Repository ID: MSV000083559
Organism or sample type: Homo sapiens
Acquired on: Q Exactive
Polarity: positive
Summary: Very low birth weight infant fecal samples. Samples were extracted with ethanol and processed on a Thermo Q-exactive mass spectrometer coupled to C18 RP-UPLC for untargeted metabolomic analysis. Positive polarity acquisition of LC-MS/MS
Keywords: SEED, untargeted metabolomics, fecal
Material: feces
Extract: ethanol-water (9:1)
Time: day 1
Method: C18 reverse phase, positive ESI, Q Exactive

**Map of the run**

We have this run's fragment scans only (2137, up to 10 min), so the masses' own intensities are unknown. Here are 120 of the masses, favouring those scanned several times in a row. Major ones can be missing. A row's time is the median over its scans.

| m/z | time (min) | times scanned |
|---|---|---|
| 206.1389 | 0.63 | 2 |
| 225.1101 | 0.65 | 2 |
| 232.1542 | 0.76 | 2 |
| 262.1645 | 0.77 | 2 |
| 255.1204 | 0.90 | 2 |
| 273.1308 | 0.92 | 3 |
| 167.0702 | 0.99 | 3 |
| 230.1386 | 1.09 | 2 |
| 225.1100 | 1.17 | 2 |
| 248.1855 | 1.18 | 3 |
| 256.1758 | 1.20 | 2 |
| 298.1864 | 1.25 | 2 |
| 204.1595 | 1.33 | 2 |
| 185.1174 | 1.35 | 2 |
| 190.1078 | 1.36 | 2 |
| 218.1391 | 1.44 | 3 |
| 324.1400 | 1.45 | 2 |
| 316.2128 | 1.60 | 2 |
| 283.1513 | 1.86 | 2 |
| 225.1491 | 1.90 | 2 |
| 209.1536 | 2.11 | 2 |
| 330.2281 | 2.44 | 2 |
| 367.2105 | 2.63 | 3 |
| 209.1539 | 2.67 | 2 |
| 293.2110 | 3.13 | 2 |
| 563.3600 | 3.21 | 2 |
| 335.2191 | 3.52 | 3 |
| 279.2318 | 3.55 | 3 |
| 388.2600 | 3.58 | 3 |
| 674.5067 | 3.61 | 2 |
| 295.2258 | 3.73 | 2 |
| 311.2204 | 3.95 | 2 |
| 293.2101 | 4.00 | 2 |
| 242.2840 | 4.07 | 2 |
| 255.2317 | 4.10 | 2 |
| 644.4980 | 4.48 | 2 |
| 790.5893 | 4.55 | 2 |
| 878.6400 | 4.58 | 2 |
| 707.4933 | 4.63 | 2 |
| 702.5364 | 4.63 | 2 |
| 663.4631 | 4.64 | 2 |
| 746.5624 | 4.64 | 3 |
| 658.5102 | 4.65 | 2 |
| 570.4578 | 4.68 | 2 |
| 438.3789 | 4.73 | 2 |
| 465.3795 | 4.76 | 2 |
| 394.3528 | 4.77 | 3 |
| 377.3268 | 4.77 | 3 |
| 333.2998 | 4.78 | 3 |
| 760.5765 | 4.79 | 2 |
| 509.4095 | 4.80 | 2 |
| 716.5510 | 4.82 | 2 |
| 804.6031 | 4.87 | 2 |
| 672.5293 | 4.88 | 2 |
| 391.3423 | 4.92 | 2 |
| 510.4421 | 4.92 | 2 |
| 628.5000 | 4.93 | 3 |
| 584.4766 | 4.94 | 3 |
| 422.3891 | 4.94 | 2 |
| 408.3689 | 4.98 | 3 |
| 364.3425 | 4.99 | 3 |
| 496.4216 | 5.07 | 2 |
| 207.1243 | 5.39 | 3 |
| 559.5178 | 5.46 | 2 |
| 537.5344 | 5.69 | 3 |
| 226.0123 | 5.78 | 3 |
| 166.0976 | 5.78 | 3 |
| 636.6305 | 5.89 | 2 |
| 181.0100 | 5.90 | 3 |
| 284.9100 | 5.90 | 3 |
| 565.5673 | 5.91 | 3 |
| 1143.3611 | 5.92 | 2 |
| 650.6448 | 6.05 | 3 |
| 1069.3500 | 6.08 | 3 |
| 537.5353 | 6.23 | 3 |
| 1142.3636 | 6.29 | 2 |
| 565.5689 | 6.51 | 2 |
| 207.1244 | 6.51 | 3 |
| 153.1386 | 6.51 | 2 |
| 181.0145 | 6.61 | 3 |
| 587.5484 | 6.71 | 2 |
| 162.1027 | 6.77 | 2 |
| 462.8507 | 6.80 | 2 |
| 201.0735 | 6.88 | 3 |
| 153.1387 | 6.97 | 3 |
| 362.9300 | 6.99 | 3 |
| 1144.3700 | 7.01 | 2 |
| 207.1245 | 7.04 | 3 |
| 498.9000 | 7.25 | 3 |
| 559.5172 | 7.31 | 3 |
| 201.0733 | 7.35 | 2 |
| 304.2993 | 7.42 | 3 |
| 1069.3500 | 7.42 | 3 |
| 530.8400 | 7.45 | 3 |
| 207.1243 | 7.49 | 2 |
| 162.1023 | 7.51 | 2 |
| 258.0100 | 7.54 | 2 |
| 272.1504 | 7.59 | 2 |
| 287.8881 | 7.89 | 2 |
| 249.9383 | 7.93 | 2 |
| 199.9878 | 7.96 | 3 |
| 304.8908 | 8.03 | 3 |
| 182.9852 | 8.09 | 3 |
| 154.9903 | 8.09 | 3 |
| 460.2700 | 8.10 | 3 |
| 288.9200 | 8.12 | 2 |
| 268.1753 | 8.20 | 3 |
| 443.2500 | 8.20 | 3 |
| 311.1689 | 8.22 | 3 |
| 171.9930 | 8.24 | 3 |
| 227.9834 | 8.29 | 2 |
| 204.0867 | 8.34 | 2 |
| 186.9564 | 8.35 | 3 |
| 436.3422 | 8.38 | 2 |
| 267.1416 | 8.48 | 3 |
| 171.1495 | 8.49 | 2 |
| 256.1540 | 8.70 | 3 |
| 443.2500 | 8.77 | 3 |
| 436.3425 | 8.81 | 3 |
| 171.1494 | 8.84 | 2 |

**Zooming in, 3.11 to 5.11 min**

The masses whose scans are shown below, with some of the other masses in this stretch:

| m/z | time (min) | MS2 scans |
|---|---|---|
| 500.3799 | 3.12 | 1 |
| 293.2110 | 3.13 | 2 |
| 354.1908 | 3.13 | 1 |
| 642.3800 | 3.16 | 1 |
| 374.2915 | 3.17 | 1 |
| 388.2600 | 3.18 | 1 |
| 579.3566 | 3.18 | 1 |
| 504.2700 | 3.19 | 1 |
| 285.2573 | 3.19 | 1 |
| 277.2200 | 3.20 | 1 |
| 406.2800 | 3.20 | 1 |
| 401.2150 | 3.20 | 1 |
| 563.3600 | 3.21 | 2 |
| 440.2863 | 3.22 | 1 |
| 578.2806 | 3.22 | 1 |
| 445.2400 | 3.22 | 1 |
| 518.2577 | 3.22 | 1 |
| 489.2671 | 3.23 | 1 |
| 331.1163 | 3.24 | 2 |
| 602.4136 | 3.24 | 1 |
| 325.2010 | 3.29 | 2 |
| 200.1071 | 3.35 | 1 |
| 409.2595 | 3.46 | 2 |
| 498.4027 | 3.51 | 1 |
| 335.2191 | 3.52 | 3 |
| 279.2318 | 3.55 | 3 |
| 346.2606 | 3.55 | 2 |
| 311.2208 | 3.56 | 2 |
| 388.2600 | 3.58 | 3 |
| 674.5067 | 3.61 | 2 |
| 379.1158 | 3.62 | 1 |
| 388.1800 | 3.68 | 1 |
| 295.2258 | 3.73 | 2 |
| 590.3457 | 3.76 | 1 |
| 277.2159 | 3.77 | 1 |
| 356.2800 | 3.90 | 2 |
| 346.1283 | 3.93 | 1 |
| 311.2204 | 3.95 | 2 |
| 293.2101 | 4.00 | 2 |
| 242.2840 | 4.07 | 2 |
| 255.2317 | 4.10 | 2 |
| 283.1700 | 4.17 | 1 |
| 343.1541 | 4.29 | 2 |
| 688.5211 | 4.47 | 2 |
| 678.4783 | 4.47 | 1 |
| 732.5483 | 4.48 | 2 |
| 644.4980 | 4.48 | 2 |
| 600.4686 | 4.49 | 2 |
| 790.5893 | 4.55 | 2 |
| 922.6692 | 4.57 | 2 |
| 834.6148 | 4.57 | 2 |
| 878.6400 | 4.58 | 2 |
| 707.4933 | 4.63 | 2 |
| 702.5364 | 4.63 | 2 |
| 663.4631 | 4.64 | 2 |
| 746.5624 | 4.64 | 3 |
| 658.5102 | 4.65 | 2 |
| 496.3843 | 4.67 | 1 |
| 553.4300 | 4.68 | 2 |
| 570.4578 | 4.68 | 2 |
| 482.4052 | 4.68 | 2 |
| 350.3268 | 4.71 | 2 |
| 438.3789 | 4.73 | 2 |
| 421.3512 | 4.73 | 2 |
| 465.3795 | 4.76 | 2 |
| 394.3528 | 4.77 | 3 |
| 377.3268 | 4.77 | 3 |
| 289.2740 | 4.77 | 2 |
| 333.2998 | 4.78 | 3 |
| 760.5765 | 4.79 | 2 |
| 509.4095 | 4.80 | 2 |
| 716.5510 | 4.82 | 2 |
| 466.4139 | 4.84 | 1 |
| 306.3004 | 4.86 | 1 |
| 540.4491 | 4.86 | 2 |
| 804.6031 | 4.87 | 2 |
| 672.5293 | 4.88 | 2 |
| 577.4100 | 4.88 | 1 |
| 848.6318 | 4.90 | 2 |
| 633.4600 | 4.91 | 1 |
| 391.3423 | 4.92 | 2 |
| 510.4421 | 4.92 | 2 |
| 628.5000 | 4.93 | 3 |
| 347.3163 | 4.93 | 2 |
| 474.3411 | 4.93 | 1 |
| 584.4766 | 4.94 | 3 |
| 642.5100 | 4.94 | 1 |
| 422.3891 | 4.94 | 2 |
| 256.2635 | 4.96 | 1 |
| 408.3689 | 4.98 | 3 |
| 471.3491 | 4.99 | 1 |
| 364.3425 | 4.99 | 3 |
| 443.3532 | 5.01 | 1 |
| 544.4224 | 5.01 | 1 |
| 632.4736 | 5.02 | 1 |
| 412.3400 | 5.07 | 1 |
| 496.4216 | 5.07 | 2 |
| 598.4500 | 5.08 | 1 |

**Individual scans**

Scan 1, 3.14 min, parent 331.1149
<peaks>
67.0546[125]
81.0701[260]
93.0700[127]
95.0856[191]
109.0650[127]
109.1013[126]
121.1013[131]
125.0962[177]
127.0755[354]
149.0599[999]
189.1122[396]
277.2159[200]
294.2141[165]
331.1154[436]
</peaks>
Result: Ion C16H20NaO6+, likely [M+Na]+ of C16H20O6; structure open. This ion alone may not settle the call.
Fragment ions: 67.0546 = C5H7+; 81.0701 = C6H9+; 93.0700 = C7H9+; 95.0856 = C7H11+; 109.0650 = C7H9O+; 109.1013 = C8H13+; 121.1013 = C9H13+; 125.0962 = C8H13O+; 127.0755 = C7H11O2+; 149.0599 = C9H9O2+; 189.1122 = C9H17O4+; 331.1154 = C16H20NaO6+ precursor

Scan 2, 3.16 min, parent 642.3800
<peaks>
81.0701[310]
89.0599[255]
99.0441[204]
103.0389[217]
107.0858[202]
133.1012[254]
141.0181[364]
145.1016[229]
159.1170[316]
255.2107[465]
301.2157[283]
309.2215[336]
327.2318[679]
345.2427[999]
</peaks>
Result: By mass alone: 159.1170 C12H15+, 145.1016 C11H13+, 133.1012 C10H13+, 107.0858 C8H11+, 103.0389 C4H7O3+, 89.0599 C4H9O2+, 81.0701 C6H9+. Possible markers: 89.0599 (polyethylene glycol unit).

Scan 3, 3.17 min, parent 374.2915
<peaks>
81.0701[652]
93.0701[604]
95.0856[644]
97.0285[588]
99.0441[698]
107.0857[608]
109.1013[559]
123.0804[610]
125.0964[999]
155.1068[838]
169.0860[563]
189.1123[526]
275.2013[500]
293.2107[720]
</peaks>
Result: Ion formula probably C20H40NO5+.
Fragment ions: 81.0701 = C6H9+; 93.0701 = C7H9+; 95.0856 = C7H11+; 97.0285 = C5H5O2+; 99.0441 = C5H7O2+; 107.0857 = C8H11+; 109.1013 = C8H13+; 123.0804 = C8H11O+; 125.0964 = C8H13O+; 155.1068 = C9H15O2+; 169.0860 = C9H13O3+; 189.1123 = C9H17O4+; 275.2013 = C18H27O2+; 293.2107 = C18H29O3+

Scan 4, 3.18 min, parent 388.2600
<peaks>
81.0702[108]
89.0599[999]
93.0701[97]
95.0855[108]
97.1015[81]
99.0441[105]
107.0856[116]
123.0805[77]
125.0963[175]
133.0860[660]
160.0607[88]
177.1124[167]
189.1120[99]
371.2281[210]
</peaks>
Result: By mass alone: 107.0856 C8H11+, 97.1015 C7H13+, 95.0855 C7H11+, 93.0701 C7H9+, 89.0599 C4H9O2+, 81.0702 C6H9+. Possible markers: 89.0599 (polyethylene glycol unit). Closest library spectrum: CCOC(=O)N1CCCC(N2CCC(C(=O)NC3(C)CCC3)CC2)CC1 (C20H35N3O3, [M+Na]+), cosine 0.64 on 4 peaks; too weak to name it.

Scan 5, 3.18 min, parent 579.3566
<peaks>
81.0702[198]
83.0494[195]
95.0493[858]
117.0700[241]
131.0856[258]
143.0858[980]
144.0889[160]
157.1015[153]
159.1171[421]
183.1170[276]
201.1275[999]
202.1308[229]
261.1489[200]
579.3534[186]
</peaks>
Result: By mass alone: 159.1171 C12H15+, 157.1015 C12H13+, 143.0858 C11H11+, 131.0856 C10H11+, 117.0700 C9H9+, 81.0702 C6H9+.

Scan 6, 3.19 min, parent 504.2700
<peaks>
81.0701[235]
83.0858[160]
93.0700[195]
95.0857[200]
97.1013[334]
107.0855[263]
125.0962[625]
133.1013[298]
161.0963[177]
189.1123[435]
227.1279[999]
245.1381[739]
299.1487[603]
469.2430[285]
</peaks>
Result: By mass alone: 133.1013 C10H13+, 107.0855 C8H11+, 97.1013 C7H13+, 95.0857 C7H11+, 93.0700 C7H9+, 83.0858 C6H11+, 81.0701 C6H9+. Candidate ion formulas, none certain: C26H38N3O7+, score 0.09.

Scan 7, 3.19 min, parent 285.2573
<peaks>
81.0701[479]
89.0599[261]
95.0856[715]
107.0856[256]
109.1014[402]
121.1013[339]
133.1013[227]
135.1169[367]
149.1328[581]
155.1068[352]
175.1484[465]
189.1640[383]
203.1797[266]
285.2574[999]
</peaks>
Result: By mass alone: 149.1328 C11H17+, 135.1169 C10H15+, 133.1013 C10H13+, 121.1013 C9H13+, 109.1014 C8H13+, 107.0856 C8H11+, 95.0856 C7H11+, 81.0701 C6H9+.

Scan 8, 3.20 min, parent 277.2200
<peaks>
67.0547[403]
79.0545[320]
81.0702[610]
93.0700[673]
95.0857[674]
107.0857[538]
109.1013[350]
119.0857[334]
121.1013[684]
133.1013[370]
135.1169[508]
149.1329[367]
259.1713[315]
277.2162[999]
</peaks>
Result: By mass alone: 67.0547 C5H7+. Candidate ion formulas, none certain: C15H33O2S+, score 0.13.

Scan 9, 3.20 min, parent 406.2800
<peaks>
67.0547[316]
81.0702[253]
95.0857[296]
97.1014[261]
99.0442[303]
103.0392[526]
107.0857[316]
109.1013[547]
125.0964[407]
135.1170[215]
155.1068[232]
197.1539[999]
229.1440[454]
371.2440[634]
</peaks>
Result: Ion formula probably C20H40NO7+. This ion alone may not settle the call.
Fragment ions: 67.0547 = C5H7+; 81.0702 = C6H9+; 95.0857 = C7H11+; 97.1014 = C7H13+; 99.0442 = C5H7O2+; 103.0392 = C4H7O3+; 107.0857 = C8H11+; 109.1013 = C8H13+; 125.0964 = C8H13O+; 135.1170 = C10H15+; 155.1068 = C9H15O2+; 197.1539 = C12H21O2+; 229.1440 = C12H21O4+; 371.2440 = C20H35O6+

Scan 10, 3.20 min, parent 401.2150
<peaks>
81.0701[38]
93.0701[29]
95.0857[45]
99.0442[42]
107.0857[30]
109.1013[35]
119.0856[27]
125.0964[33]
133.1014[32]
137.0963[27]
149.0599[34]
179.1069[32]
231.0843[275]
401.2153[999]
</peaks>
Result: Ion C18H34NaO8+, likely [M+Na]+ of C18H34O8; structure open.
Fragment ions: 81.0701 = C6H9+; 93.0701 = C7H9+; 95.0857 = C7H11+; 99.0442 = C5H7O2+; 107.0857 = C8H11+; 109.1013 = C8H13+; 119.0856 = C9H11+; 125.0964 = C8H13O+; 133.1014 = C10H13+; 137.0963 = C9H13O+; 149.0599 = C9H9O2+; 179.1069 = C11H15O2+; 231.0843 = C8H16NaO6+; 401.2153 = C18H34NaO8+ precursor

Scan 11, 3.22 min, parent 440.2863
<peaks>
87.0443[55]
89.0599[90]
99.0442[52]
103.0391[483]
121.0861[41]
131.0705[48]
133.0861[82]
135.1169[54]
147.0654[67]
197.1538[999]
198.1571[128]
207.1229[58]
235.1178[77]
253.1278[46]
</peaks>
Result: Ion C20H42NO9+, likely [M+NH4]+ of C20H38O9; structure open.
Fragment ions: 87.0443 = C4H7O2+; 89.0599 = C4H9O2+; 99.0442 = C5H7O2+; 103.0391 = C4H7O3+; 121.0861 = C5H13O3+; 131.0705 = C6H11O3+; 133.0861 = C6H13O3+; 135.1169 = C10H15+; 147.0654 = C6H11O4+; 197.1538 = C12H21O2+; 207.1229 = C9H19O5+; 235.1178 = C10H19O6+; 253.1278 = C10H21O7+

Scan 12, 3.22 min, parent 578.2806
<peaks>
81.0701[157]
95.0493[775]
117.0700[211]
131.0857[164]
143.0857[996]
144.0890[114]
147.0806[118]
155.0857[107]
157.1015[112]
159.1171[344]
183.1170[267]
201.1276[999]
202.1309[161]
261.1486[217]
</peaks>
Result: Ion C26H44NO13+, likely [M+NH4]+ of C26H40O13; structure open.
Fragment ions: 81.0701 = C6H9+; 95.0493 = C6H7O+; 117.0700 = C9H9+; 131.0857 = C10H11+; 143.0857 = C11H11+; 147.0806 = C10H11O+; 155.0857 = C12H11+; 157.1015 = C12H13+; 159.1171 = C12H15+; 183.1170 = C14H15+; 201.1276 = C14H17O+; 261.1486 = C16H21O3+

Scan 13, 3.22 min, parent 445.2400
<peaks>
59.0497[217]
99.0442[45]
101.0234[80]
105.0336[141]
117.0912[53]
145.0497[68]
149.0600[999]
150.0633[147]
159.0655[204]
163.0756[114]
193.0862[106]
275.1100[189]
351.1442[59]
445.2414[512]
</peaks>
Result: Comes out with scan 11, and the two masses fit one molecule, C20H38O9, as [M+NH4]+ there and [M+Na]+ here. Without that clue: Ion formula probably C22H37O9+. This scan alone may not settle the call.
Fragment ions: 59.0497 = C3H7O+; 99.0442 = C5H7O2+; 101.0234 = C4H5O3+; 105.0336 = C7H5O+; 117.0912 = C6H13O2+; 145.0497 = C6H9O4+; 149.0600 = C9H9O2+; 159.0655 = C7H11O4+; 163.0756 = C10H11O2+; 193.0862 = C11H13O3+; 445.2414 = C22H37O9+ precursor

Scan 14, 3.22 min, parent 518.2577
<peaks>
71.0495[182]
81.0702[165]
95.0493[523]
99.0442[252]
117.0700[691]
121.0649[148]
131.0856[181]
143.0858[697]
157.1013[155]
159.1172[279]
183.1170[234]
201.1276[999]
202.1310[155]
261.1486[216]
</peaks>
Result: Ion C24H40NO11+, likely [M+NH4]+ of C24H36O11; structure open. This scan alone may not settle the call.
Fragment ions: 71.0495 = C4H7O+; 81.0702 = C6H9+; 95.0493 = C6H7O+; 99.0442 = C5H7O2+; 117.0700 = C9H9+; 121.0649 = C8H9O+; 131.0856 = C10H11+; 143.0858 = C11H11+; 157.1013 = C12H13+; 159.1172 = C12H15+; 183.1170 = C14H15+; 201.1276 = C14H17O+; 261.1486 = C16H21O3+

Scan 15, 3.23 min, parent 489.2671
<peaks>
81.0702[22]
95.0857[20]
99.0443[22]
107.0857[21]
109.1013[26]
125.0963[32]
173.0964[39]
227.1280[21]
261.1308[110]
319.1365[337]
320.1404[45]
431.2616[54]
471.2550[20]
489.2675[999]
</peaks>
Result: Ion C22H42NaO10+, likely [M+Na]+ of C22H42O10; structure open.
Fragment ions: 81.0702 = C6H9+; 95.0857 = C7H11+; 99.0443 = C5H7O2+; 107.0857 = C8H11+; 109.1013 = C8H13+; 125.0963 = C8H13O+; 173.0964 = C12H13O+; 227.1280 = C12H19O4+; 261.1308 = C10H22NaO6+; 319.1365 = C12H24NaO8+; 471.2550 = C22H40NaO9+; 489.2675 = C22H42NaO10+ precursor

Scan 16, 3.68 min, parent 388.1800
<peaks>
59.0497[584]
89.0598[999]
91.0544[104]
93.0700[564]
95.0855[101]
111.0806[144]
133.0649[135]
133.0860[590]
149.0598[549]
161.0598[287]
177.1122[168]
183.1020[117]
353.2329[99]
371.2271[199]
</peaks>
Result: By mass alone: 95.0855 C7H11+, 93.0700 C7H9+, 91.0544 C7H7+, 89.0598 C4H9O2+, 59.0497 C3H7O+. Possible markers: 89.0598 (polyethylene glycol unit). Candidate ion formulas, none certain: C14H30NO11+, score 0.22.

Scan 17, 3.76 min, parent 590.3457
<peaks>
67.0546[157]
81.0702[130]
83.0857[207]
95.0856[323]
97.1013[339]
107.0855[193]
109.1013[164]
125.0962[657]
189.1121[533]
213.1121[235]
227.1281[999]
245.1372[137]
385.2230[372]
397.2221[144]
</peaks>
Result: By mass alone: 109.1013 C8H13+, 107.0855 C8H11+, 97.1013 C7H13+, 95.0856 C7H11+, 83.0857 C6H11+, 81.0702 C6H9+, 67.0546 C5H7+.

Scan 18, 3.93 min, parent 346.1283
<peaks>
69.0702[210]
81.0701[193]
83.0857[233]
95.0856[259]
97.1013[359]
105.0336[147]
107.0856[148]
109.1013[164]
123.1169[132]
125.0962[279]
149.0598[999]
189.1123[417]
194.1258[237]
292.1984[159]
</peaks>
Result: Ion formula probably C18H20NO6+.
Fragment ions: 69.0702 = C5H9+; 81.0701 = C6H9+; 83.0857 = C6H11+; 95.0856 = C7H11+; 97.1013 = C7H13+; 105.0336 = C7H5O+; 107.0856 = C8H11+; 109.1013 = C8H13+; 123.1169 = C9H15+; 125.0962 = C8H13O+; 149.0598 = C9H9O2+

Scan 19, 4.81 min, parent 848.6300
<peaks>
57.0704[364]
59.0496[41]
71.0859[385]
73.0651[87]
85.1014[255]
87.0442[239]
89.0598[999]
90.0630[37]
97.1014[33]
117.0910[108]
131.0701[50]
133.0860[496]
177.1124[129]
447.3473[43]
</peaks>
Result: Ion C42H90NO15+, likely [M+NH4]+ of C42H86O15; structure open. Likely class: Organooxygen compounds.
Fragment ions: 57.0704 = C4H9+; 59.0496 = C3H7O+; 71.0859 = C5H11+; 73.0651 = C4H9O+; 85.1014 = C6H13+; 87.0442 = C4H7O2+; 89.0598 = C4H9O2+; 117.0910 = C6H13O2+; 131.0701 = C6H11O3+; 133.0860 = C6H13O3+; 177.1124 = C8H17O4+; 447.3473 = C28H47O4+

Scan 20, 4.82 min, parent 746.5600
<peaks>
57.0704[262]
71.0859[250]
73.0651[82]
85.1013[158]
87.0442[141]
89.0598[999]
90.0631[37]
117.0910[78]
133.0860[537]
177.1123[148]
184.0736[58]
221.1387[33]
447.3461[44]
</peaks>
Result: Ion C37H80NO13+, likely [M+NH4]+ of C37H76O13; structure open.
Fragment ions: 57.0704 = C4H9+; 71.0859 = C5H11+; 73.0651 = C4H9O+; 85.1013 = C6H13+; 87.0442 = C4H7O2+; 89.0598 = C4H9O2+; 117.0910 = C6H13O2+; 133.0860 = C6H13O3+; 177.1123 = C8H17O4+

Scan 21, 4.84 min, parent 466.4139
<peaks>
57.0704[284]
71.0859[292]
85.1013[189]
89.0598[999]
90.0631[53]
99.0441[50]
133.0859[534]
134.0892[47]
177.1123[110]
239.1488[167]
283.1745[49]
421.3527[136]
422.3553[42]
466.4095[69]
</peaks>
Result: Ion C25H56NO6+, likely [M+NH4]+ of C25H52O6; structure open.
Fragment ions: 57.0704 = C4H9+; 71.0859 = C5H11+; 85.1013 = C6H13+; 99.0441 = C5H7O2+; 239.1488 = C10H23O6+; 421.3527 = C23H49O6+; 466.4095 = C25H56NO6+ precursor
Structure candidates for C25H52O6 [M+NH4]+, most likely first: CCCCCCCCCCCCCCCOCCOCCOCCOCCOCCO (0.43); something else (0.57)

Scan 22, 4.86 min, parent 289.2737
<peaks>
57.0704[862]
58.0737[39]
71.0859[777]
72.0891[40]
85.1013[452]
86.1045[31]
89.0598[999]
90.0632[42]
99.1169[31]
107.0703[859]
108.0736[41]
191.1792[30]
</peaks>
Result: Ion C17H37O3+, likely [M+H]+ of C17H36O3; structure open.
Fragment ions: 57.0704 = C4H9+; 71.0859 = C5H11+; 85.1013 = C6H13+; 107.0703 = C4H11O3+
Structure candidates for C17H36O3 [M+H]+, most likely first: 2-(2-tridecoxyethoxy)ethanol, CCCCCCCCCCCCCOCCOCCO (0.27); something else (0.73)

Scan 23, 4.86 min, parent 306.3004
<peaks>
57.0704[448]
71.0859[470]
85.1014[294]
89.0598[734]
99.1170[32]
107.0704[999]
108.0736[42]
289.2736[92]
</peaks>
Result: Ion C17H40NO3+, likely [M+NH4]+ of C17H36O3; structure open. Likely class: Organooxygen compounds.
Fragment ions: 57.0704 = C4H9+; 71.0859 = C5H11+; 85.1014 = C6H13+; 107.0704 = C4H11O3+; 289.2736 = C17H37O3+
Structure candidates for C17H36O3 [M+NH4]+, most likely first: 2-(2-tridecoxyethoxy)ethanol, CCCCCCCCCCCCCOCCOCCO (0.17); something else (0.83)

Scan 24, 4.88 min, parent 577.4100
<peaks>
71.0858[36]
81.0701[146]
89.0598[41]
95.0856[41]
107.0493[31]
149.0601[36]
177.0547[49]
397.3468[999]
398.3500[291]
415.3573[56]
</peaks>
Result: Ion C34H57O7+, likely [M+H]+ of C34H56O7; structure open. Likely class: Steroids and steroid derivatives.
Fragment ions: 81.0701 = C6H9+; 95.0856 = C7H11+; 177.0547 = C10H9O3+; 397.3468 = C28H45O+; 415.3573 = C28H47O2+
Structure candidates for C34H56O7 [M+H]+, most likely first: CC(C)C(C)CCC(C)C1CCC2C3C(=O)C=C4CC(OC5OC(CO)C(O)C(O)C5O)CCC4(C)C3CCC12C (in silico) (0.11); CC(C)C(C)CCC(C)C1CCC2C3CC=C4CC(OC5OC(CO)C(O)C(O)C5O)CCC4(C)C3C(=O)CC12C (0.04); something else (0.85)

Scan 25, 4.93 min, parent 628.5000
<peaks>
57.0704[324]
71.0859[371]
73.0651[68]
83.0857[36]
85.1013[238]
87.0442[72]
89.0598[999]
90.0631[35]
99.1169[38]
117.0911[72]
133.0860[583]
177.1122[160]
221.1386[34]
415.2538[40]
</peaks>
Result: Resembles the [M+NH4]+ spectrum of Polidocanol (CCCCCCCCCCCCOCCOCCOCCOCCOCCOCCOCCOCCOCCO, m/z 600.4681); the precursor differs by +C2H4. That gives C32H66O10 ([M+NH4]+). Likely change: C2H4 more (chain two carbons longer, or two methyls).
Fragment ions: 57.0704 = C4H9+; 71.0859 = C5H11+; 73.0651 = C4H9O+; 83.0857 = C6H11+; 85.1013 = C6H13+; 87.0442 = C4H7O2+; 89.0598 = C4H9O2+; 99.1169 = C7H15+; 117.0911 = C6H13O2+; 133.0860 = C6H13O3+; 177.1122 = C8H17O4+; 221.1386 = C10H21O5+; 415.2538 = C18H39O10+

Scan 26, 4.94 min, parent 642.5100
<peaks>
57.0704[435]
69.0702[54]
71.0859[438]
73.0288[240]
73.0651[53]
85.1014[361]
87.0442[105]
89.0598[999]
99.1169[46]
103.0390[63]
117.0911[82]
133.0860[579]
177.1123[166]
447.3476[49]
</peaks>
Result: Ion C33H72NO10+, likely [M+NH4]+ of C33H68O10; structure open.
Fragment ions: 57.0704 = C4H9+; 69.0702 = C5H9+; 71.0859 = C5H11+; 73.0288 = C3H5O2+; 73.0651 = C4H9O+; 85.1014 = C6H13+; 87.0442 = C4H7O2+; 89.0598 = C4H9O2+; 99.1169 = C7H15+; 103.0390 = C4H7O3+; 117.0911 = C6H13O2+; 133.0860 = C6H13O3+; 177.1123 = C8H17O4+

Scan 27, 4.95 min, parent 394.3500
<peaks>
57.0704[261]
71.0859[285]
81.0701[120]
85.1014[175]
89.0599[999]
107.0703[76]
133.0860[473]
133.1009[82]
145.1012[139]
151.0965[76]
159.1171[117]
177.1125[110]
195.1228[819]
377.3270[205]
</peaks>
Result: Ion C21H48NO5+, likely [M+NH4]+ of C21H44O5; structure open.
Fragment ions: 57.0704 = C4H9+; 71.0859 = C5H11+; 81.0701 = C6H9+; 85.1014 = C6H13+; 107.0703 = C4H11O3+; 133.1009 = C10H13+; 145.1012 = C11H13+; 151.0965 = C6H15O4+; 159.1171 = C12H15+; 195.1228 = C8H19O5+; 377.3270 = C21H45O5+

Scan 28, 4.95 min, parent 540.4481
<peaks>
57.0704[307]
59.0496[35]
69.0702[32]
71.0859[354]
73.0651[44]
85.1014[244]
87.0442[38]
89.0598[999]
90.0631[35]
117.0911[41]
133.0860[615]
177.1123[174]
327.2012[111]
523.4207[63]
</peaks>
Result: Ion C28H62NO8+, likely [M+NH4]+ of C28H58O8; structure open.
Fragment ions: 57.0704 = C4H9+; 71.0859 = C5H11+; 73.0651 = C4H9O+; 85.1014 = C6H13+; 117.0911 = C6H13O2+; 327.2012 = C14H31O8+; 523.4207 = C28H59O8+
Structure candidates for C28H58O8 [M+NH4]+, most likely first: CCCCCCCCCCCCCCOCCOCCOCCOCCOCCOCCOCCO (0.48); something else (0.52)

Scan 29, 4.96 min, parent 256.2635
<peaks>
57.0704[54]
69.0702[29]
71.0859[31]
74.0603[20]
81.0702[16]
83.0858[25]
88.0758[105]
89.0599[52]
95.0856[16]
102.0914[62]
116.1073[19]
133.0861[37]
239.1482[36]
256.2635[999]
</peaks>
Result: Tentative: Palmitamide (C16H33NO, [M+H]+), CCCCCCCCCCCCCCCC(N)=O, or a close isomer. Branching and double-bond position are not determined by this spectrum.
Fragment ions: 57.0704 = C4H9+; 69.0702 = C5H9+; 71.0859 = C5H11+; 74.0603 = C3H8NO+; 81.0702 = C6H9+; 83.0858 = C6H11+; 88.0758 = C4H10NO+; 95.0856 = C7H11+; 102.0914 = C5H12NO+; 116.1073 = C6H14NO+; 256.2635 = C16H34NO+ precursor

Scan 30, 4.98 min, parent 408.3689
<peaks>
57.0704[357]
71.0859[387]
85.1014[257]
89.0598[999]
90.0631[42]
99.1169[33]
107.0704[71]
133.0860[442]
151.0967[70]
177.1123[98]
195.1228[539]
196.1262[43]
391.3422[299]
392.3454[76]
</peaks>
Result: Tentatively 2-[2-[2-(2-tetradecoxyethoxy)ethoxy]ethoxy]ethanol, CCCCCCCCCCCCCCOCCOCCOCCOCCO or a related isomer (C22H46O5, [M+NH4]+). Likely class: Organooxygen compounds.
Fragment ions: 57.0704 = C4H9+; 71.0859 = C5H11+; 85.1014 = C6H13+; 107.0704 = C4H11O3+; 151.0967 = C6H15O4+; 195.1228 = C8H19O5+; 391.3422 = C22H47O5+

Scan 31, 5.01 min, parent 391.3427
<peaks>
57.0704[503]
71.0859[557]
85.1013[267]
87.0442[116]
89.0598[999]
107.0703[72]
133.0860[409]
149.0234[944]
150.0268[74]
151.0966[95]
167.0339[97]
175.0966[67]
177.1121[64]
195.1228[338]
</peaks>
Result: Comes out with scan 30, and together they fit one molecule, C22H46O5, as [M+NH4]+ there and [M+H]+ here. So this ion is probably C22H47O5+.
Fragment ions: 57.0704 = C4H9+; 71.0859 = C5H11+; 85.1013 = C6H13+; 87.0442 = C4H7O2+; 107.0703 = C4H11O3+; 151.0966 = C6H15O4+; 175.0966 = C8H15O4+; 195.1228 = C8H19O5+
Structure candidates for C22H46O5 [M+H]+, most likely first: 2-[2-[2-(2-tetradecoxyethoxy)ethoxy]ethoxy]ethanol, CCCCCCCCCCCCCCOCCOCCOCCOCCO (0.46); something else (0.54)

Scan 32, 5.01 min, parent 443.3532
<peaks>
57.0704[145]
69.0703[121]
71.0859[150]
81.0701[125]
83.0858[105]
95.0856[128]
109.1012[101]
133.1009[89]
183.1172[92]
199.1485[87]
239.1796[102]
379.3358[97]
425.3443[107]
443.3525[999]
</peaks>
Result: Level 3: related to the [M+H-H2O]+ ion of cholestan-6-oxo-3,5-diol (LMST01010126), CC(C)CCCC(C)C1CCC2C3CC(=O)C4(O)CC(O)CCC4(C)C3CCC12C, with +C2H2O (+42.0106 Da). That gives C29H47O3+. The scaffold is a hypothesis.
Fragment ions: 57.0704 = C4H9+; 69.0703 = C5H9+; 71.0859 = C5H11+; 81.0701 = C6H9+; 83.0858 = C6H11+; 95.0856 = C7H11+; 109.1012 = C8H13+; 133.1009 = C10H13+; 199.1485 = C15H19+; 425.3443 = C29H45O2+; 443.3525 = C29H47O3+ precursor

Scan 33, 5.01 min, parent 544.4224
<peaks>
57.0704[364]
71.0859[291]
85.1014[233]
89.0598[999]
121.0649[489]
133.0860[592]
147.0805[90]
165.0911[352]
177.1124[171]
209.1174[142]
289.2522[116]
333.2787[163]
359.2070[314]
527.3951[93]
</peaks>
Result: Ion C30H58NO7+, likely [M+NH4]+ of C30H54O7; structure open. Likely class: Benzene and substituted derivatives.
Fragment ions: 57.0704 = C4H9+; 71.0859 = C5H11+; 85.1014 = C6H13+; 121.0649 = C8H9O+; 147.0805 = C10H11O+; 165.0911 = C10H13O2+; 209.1174 = C12H17O3+; 289.2522 = C20H33O+; 359.2070 = C18H31O7+; 527.3951 = C30H55O7+

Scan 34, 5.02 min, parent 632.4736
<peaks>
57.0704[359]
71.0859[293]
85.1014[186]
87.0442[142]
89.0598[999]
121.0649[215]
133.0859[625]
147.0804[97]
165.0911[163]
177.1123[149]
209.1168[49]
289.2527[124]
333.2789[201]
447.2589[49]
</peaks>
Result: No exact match. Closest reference: Nonoxynol-9, CCCCCCCCCc1ccc(OCCOCCOCCOCCOCCOCCOCCOCCOCCO)cc1 ([M+NH4]+ 634.4525), shifted by -1.9793 (+CH2 -O). Likely C34H62O9, observed as [M+NH4]+. The link is tentative.
Fragment ions: 57.0704 = C4H9+; 71.0859 = C5H11+; 85.1014 = C6H13+; 87.0442 = C4H7O2+; 121.0649 = C8H9O+; 147.0804 = C10H11O+; 165.0911 = C10H13O2+; 209.1168 = C12H17O3+; 289.2527 = C20H33O+; 333.2789 = C22H37O2+

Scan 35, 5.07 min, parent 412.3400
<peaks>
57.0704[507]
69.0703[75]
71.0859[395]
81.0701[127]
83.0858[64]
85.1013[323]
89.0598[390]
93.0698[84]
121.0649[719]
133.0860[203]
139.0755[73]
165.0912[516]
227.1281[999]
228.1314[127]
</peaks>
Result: Ion C24H46NO4+, likely [M+NH4]+ of C24H42O4; structure open.
Fragment ions: 57.0704 = C4H9+; 69.0703 = C5H9+; 71.0859 = C5H11+; 81.0701 = C6H9+; 83.0858 = C6H11+; 85.1013 = C6H13+; 93.0698 = C7H9+; 121.0649 = C8H9O+; 139.0755 = C8H11O2+; 165.0912 = C10H13O2+; 227.1281 = C12H19O4+
Structure candidates for C24H42O4 [M+NH4]+, most likely first: 2-[2-(2-dodecoxyethoxy)ethoxy]ethoxybenzene, CCCCCCCCCCCCOCCOCCOCCOc1ccccc1 (0.16); something else (0.84)

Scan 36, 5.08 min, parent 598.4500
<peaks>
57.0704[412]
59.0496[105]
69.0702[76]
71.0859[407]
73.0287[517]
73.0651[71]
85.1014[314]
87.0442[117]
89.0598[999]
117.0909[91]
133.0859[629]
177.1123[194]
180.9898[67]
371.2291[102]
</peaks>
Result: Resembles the [M+NH4]+ spectrum of Polidocanol (CCCCCCCCCCCCOCCOCCOCCOCCOCCOCCOCCOCCOCCO, m/z 600.4681); the precursor differs by -H2. That gives C30H60O10 ([M+NH4]+). Treat the relationship as a lead only.
Fragment ions: 57.0704 = C4H9+; 69.0702 = C5H9+; 71.0859 = C5H11+; 73.0651 = C4H9O+; 85.1014 = C6H13+; 87.0442 = C4H7O2+; 89.0598 = C4H9O2+; 117.0909 = C6H13O2+; 133.0859 = C6H13O3+; 177.1123 = C8H17O4+

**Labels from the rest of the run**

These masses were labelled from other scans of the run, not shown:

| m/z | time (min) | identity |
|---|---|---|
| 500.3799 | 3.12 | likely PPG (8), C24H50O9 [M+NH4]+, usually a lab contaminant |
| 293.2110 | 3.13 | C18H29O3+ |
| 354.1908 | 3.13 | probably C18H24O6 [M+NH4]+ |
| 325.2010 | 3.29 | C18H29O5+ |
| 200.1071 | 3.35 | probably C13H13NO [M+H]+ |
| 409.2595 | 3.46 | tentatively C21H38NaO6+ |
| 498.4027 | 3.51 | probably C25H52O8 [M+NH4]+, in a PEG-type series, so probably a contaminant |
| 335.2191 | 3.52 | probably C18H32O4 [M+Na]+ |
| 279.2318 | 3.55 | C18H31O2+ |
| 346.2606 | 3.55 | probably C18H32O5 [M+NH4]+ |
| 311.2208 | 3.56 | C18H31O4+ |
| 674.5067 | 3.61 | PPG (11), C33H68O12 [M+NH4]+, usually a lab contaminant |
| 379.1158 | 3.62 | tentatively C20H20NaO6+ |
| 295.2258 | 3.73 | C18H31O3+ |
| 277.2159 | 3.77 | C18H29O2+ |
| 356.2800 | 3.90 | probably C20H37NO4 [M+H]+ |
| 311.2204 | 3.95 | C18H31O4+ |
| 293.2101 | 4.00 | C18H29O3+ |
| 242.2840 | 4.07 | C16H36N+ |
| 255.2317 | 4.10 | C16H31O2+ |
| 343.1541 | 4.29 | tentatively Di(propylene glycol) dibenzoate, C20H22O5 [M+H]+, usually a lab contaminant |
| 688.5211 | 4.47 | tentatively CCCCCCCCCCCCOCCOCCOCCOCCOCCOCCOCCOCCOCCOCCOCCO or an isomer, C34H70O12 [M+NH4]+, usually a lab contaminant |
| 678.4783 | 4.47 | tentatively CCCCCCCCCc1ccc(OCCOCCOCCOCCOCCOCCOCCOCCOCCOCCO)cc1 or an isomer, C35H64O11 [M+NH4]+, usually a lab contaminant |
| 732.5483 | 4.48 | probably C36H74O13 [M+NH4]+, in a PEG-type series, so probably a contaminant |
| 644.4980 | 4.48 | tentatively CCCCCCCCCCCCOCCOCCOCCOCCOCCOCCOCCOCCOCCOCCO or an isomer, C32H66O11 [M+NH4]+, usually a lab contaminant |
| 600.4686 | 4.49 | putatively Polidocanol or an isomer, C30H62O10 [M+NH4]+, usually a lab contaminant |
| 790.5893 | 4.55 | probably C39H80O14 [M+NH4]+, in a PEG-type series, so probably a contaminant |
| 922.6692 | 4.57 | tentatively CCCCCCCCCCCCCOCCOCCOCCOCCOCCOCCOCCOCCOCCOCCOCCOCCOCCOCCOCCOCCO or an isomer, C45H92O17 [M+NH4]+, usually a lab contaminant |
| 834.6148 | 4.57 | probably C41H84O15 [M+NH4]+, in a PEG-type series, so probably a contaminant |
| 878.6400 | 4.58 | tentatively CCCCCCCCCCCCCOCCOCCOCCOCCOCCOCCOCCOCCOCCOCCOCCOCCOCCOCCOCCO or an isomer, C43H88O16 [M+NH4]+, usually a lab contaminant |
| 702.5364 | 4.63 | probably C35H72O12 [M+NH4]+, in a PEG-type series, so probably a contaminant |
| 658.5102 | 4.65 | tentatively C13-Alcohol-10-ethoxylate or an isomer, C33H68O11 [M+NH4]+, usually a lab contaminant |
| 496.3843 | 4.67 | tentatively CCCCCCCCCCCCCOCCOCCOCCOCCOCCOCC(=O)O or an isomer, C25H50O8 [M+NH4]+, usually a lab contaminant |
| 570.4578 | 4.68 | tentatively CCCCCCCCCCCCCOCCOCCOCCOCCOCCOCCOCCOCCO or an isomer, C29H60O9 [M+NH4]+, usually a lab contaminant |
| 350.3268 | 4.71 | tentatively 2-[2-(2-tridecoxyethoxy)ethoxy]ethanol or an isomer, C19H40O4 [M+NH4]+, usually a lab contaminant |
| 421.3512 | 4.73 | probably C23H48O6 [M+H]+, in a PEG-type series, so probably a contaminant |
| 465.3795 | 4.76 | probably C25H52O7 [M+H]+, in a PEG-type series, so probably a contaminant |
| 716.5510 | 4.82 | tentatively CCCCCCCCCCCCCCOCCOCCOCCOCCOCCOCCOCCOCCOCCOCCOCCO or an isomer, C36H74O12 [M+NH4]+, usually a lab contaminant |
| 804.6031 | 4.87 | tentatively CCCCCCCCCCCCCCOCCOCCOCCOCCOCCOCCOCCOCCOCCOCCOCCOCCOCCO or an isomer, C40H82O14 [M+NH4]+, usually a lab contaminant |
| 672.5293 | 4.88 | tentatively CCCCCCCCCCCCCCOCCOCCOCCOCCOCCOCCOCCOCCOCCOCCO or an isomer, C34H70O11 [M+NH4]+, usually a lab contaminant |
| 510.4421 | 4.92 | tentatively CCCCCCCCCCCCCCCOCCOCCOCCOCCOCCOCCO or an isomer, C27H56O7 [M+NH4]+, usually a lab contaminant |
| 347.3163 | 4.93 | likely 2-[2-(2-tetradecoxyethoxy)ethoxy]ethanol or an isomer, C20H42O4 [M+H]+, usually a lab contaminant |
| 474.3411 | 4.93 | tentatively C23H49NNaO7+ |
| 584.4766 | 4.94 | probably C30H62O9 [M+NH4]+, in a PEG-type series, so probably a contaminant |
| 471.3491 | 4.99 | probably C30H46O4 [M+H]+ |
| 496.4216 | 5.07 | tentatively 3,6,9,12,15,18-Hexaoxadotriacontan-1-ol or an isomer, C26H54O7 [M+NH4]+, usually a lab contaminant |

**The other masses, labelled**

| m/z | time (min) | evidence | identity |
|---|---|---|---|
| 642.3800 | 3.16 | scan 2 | not assigned |
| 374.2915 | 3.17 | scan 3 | tentatively C20H40NO5+ |
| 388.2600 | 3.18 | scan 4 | not assigned |
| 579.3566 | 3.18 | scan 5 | not assigned |
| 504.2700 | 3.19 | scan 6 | not assigned |
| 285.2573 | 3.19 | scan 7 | not assigned |
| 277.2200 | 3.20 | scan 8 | not assigned |
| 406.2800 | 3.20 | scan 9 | tentatively C20H40NO7+ |
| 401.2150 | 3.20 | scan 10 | probably C18H34O8 [M+Na]+ |
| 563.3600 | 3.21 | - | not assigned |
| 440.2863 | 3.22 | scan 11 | probably C20H38O9 [M+NH4]+, in a PEG-type series, so probably a contaminant |
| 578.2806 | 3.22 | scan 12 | probably C26H40O13 [M+NH4]+ |
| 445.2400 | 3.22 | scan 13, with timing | tentatively C22H37O9+, though it may just be [M+Na]+ of the molecule that gives 440.2863 (C20H38O9) |
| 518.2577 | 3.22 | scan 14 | probably C24H36O11 [M+NH4]+ |
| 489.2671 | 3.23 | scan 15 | probably C22H42O10 [M+Na]+ |
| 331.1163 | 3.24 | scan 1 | probably C16H20O6 [M+Na]+ |
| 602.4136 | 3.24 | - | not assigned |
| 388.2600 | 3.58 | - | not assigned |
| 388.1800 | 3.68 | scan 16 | not assigned |
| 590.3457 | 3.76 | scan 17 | not assigned |
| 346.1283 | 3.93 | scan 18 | tentatively C18H20NO6+ |
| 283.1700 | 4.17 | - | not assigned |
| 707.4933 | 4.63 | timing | probably [M+Na]+ of the molecule that gives 702.5364 (C35H72O12), in a PEG-type series, so probably a contaminant |
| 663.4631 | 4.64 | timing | probably [M+Na]+ of the molecule that gives 658.5102 (tentatively C13-Alcohol-10-ethoxylate or an isomer), usually a lab contaminant |
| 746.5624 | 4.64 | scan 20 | probably C37H76O13 [M+NH4]+, in a PEG-type series, so probably a contaminant |
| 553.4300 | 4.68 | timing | probably [M+H]+ of the molecule that gives 570.4578 (tentatively CCCCCCCCCCCCCOCCOCCOCCOCCOCCOCCOCCOCCO or an isomer), usually a lab contaminant |
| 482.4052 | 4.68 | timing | probably [M+NH4]+ of the molecule that gives 465.3795 (C25H52O7), in a PEG-type series, so probably a contaminant |
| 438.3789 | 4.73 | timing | probably [M+NH4]+ of the molecule that gives 421.3512 (C23H48O6), in a PEG-type series, so probably a contaminant |
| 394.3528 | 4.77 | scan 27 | probably C21H44O5 [M+NH4]+, in a PEG-type series, so probably a contaminant |
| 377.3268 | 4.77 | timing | probably [M+H]+ of the molecule that gives 394.3528 (C21H44O5), in a PEG-type series, so probably a contaminant |
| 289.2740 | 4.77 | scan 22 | probably C17H36O3 [M+H]+, in a PEG-type series, so probably a contaminant |
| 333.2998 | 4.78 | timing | probably [M+H]+ of the molecule that gives 350.3268 (tentatively 2-[2-(2-tridecoxyethoxy)ethoxy]ethanol or an isomer), usually a lab contaminant |
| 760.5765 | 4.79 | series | probably an ethoxylated polymer, one of a series 44.026 Da apart in neutral mass |
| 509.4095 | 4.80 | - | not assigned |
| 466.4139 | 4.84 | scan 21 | probably C25H52O6 [M+NH4]+ |
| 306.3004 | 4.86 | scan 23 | probably C17H36O3 [M+NH4]+, in a PEG-type series, so probably a contaminant |
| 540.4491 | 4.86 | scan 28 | probably C28H58O8 [M+NH4]+, in a PEG-type series, so probably a contaminant |
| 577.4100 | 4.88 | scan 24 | probably C34H56O7 [M+H]+ |
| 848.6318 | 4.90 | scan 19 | probably C42H86O15 [M+NH4]+, in a PEG-type series, so probably a contaminant |
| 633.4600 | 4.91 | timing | probably [M+Na]+ of the molecule that gives 628.5000 (C32H66O10), in a PEG-type series, so probably a contaminant |
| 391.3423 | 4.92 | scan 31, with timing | probably [M+H]+ of the molecule that gives 408.3689 (C22H46O5), usually a lab contaminant |
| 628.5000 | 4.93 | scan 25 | probably C32H66O10 [M+NH4]+, in a PEG-type series, so probably a contaminant |
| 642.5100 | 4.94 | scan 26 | probably C33H68O10 [M+NH4]+ |
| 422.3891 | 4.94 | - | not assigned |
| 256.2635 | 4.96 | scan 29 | tentatively Palmitamide or an isomer, C16H33NO [M+H]+, usually a lab contaminant |
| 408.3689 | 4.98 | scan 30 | tentatively 2-[2-[2-(2-tetradecoxyethoxy)ethoxy]ethoxy]ethanol or an isomer, C22H46O5 [M+NH4]+, usually a lab contaminant |
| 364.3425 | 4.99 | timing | probably [M+NH4]+ of the molecule that gives 347.3163 (likely 2-[2-(2-tetradecoxyethoxy)ethoxy]ethanol or an isomer), usually a lab contaminant |
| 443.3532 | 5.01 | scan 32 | C29H47O3+ |
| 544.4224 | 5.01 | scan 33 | probably C30H54O7 [M+NH4]+, in a PEG-type series, so probably a contaminant |
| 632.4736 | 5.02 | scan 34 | probably C34H62O9 [M+NH4]+, in a PEG-type series, so probably a contaminant |
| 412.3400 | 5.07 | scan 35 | probably C24H42O4 [M+NH4]+ |
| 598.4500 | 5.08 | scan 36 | probably C30H60O10 [M+NH4]+ |

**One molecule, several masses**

- At 4.63 min, 2 masses probably come from one molecule, C35H72O12, in a PEG-type series, so probably a contaminant: 702.5364 [M+NH4]+ and 707.4933 [M+Na]+.
- At 4.65 min, 2 masses probably come from one molecule, tentatively C13-Alcohol-10-ethoxylate or an isomer (C33H68O11), usually a lab contaminant: 658.5102 [M+NH4]+ and 663.4631 [M+Na]+.
- At 4.68 min, 2 masses probably come from one molecule, tentatively CCCCCCCCCCCCCOCCOCCOCCOCCOCCOCCOCCOCCO or an isomer (C29H60O9), usually a lab contaminant: 570.4578 [M+NH4]+ and 553.4300 [M+H]+.
- At 4.71 min, 2 masses probably come from one molecule, tentatively 2-[2-(2-tridecoxyethoxy)ethoxy]ethanol or an isomer (C19H40O4), usually a lab contaminant: 350.3268 [M+NH4]+ and 333.2998 [M+H]+.
- At 4.73 min, 2 masses probably come from one molecule, C23H48O6, in a PEG-type series, so probably a contaminant: 421.3512 [M+H]+ and 438.3789 [M+NH4]+.
- At 4.76 min, 2 masses probably come from one molecule, C25H52O7, in a PEG-type series, so probably a contaminant: 465.3795 [M+H]+ and 482.4052 [M+NH4]+.
- At 4.77 min, 2 masses probably come from one molecule, C21H44O5, in a PEG-type series, so probably a contaminant: 394.3528 [M+NH4]+ and 377.3268 [M+H]+.
- At 4.93 min, 2 masses probably come from one molecule, C32H66O10, in a PEG-type series, so probably a contaminant: 628.5000 [M+NH4]+ and 633.4600 [M+Na]+.
- At 4.93 min, 2 masses probably come from one molecule, likely 2-[2-(2-tetradecoxyethoxy)ethoxy]ethanol or an isomer (C20H42O4), usually a lab contaminant: 347.3163 [M+H]+ and 364.3425 [M+NH4]+.
- At 4.98 min, 2 masses probably come from one molecule, tentatively 2-[2-[2-(2-tetradecoxyethoxy)ethoxy]ethoxy]ethanol or an isomer (C22H46O5), usually a lab contaminant: 408.3689 [M+NH4]+ and 391.3423 [M+H]+.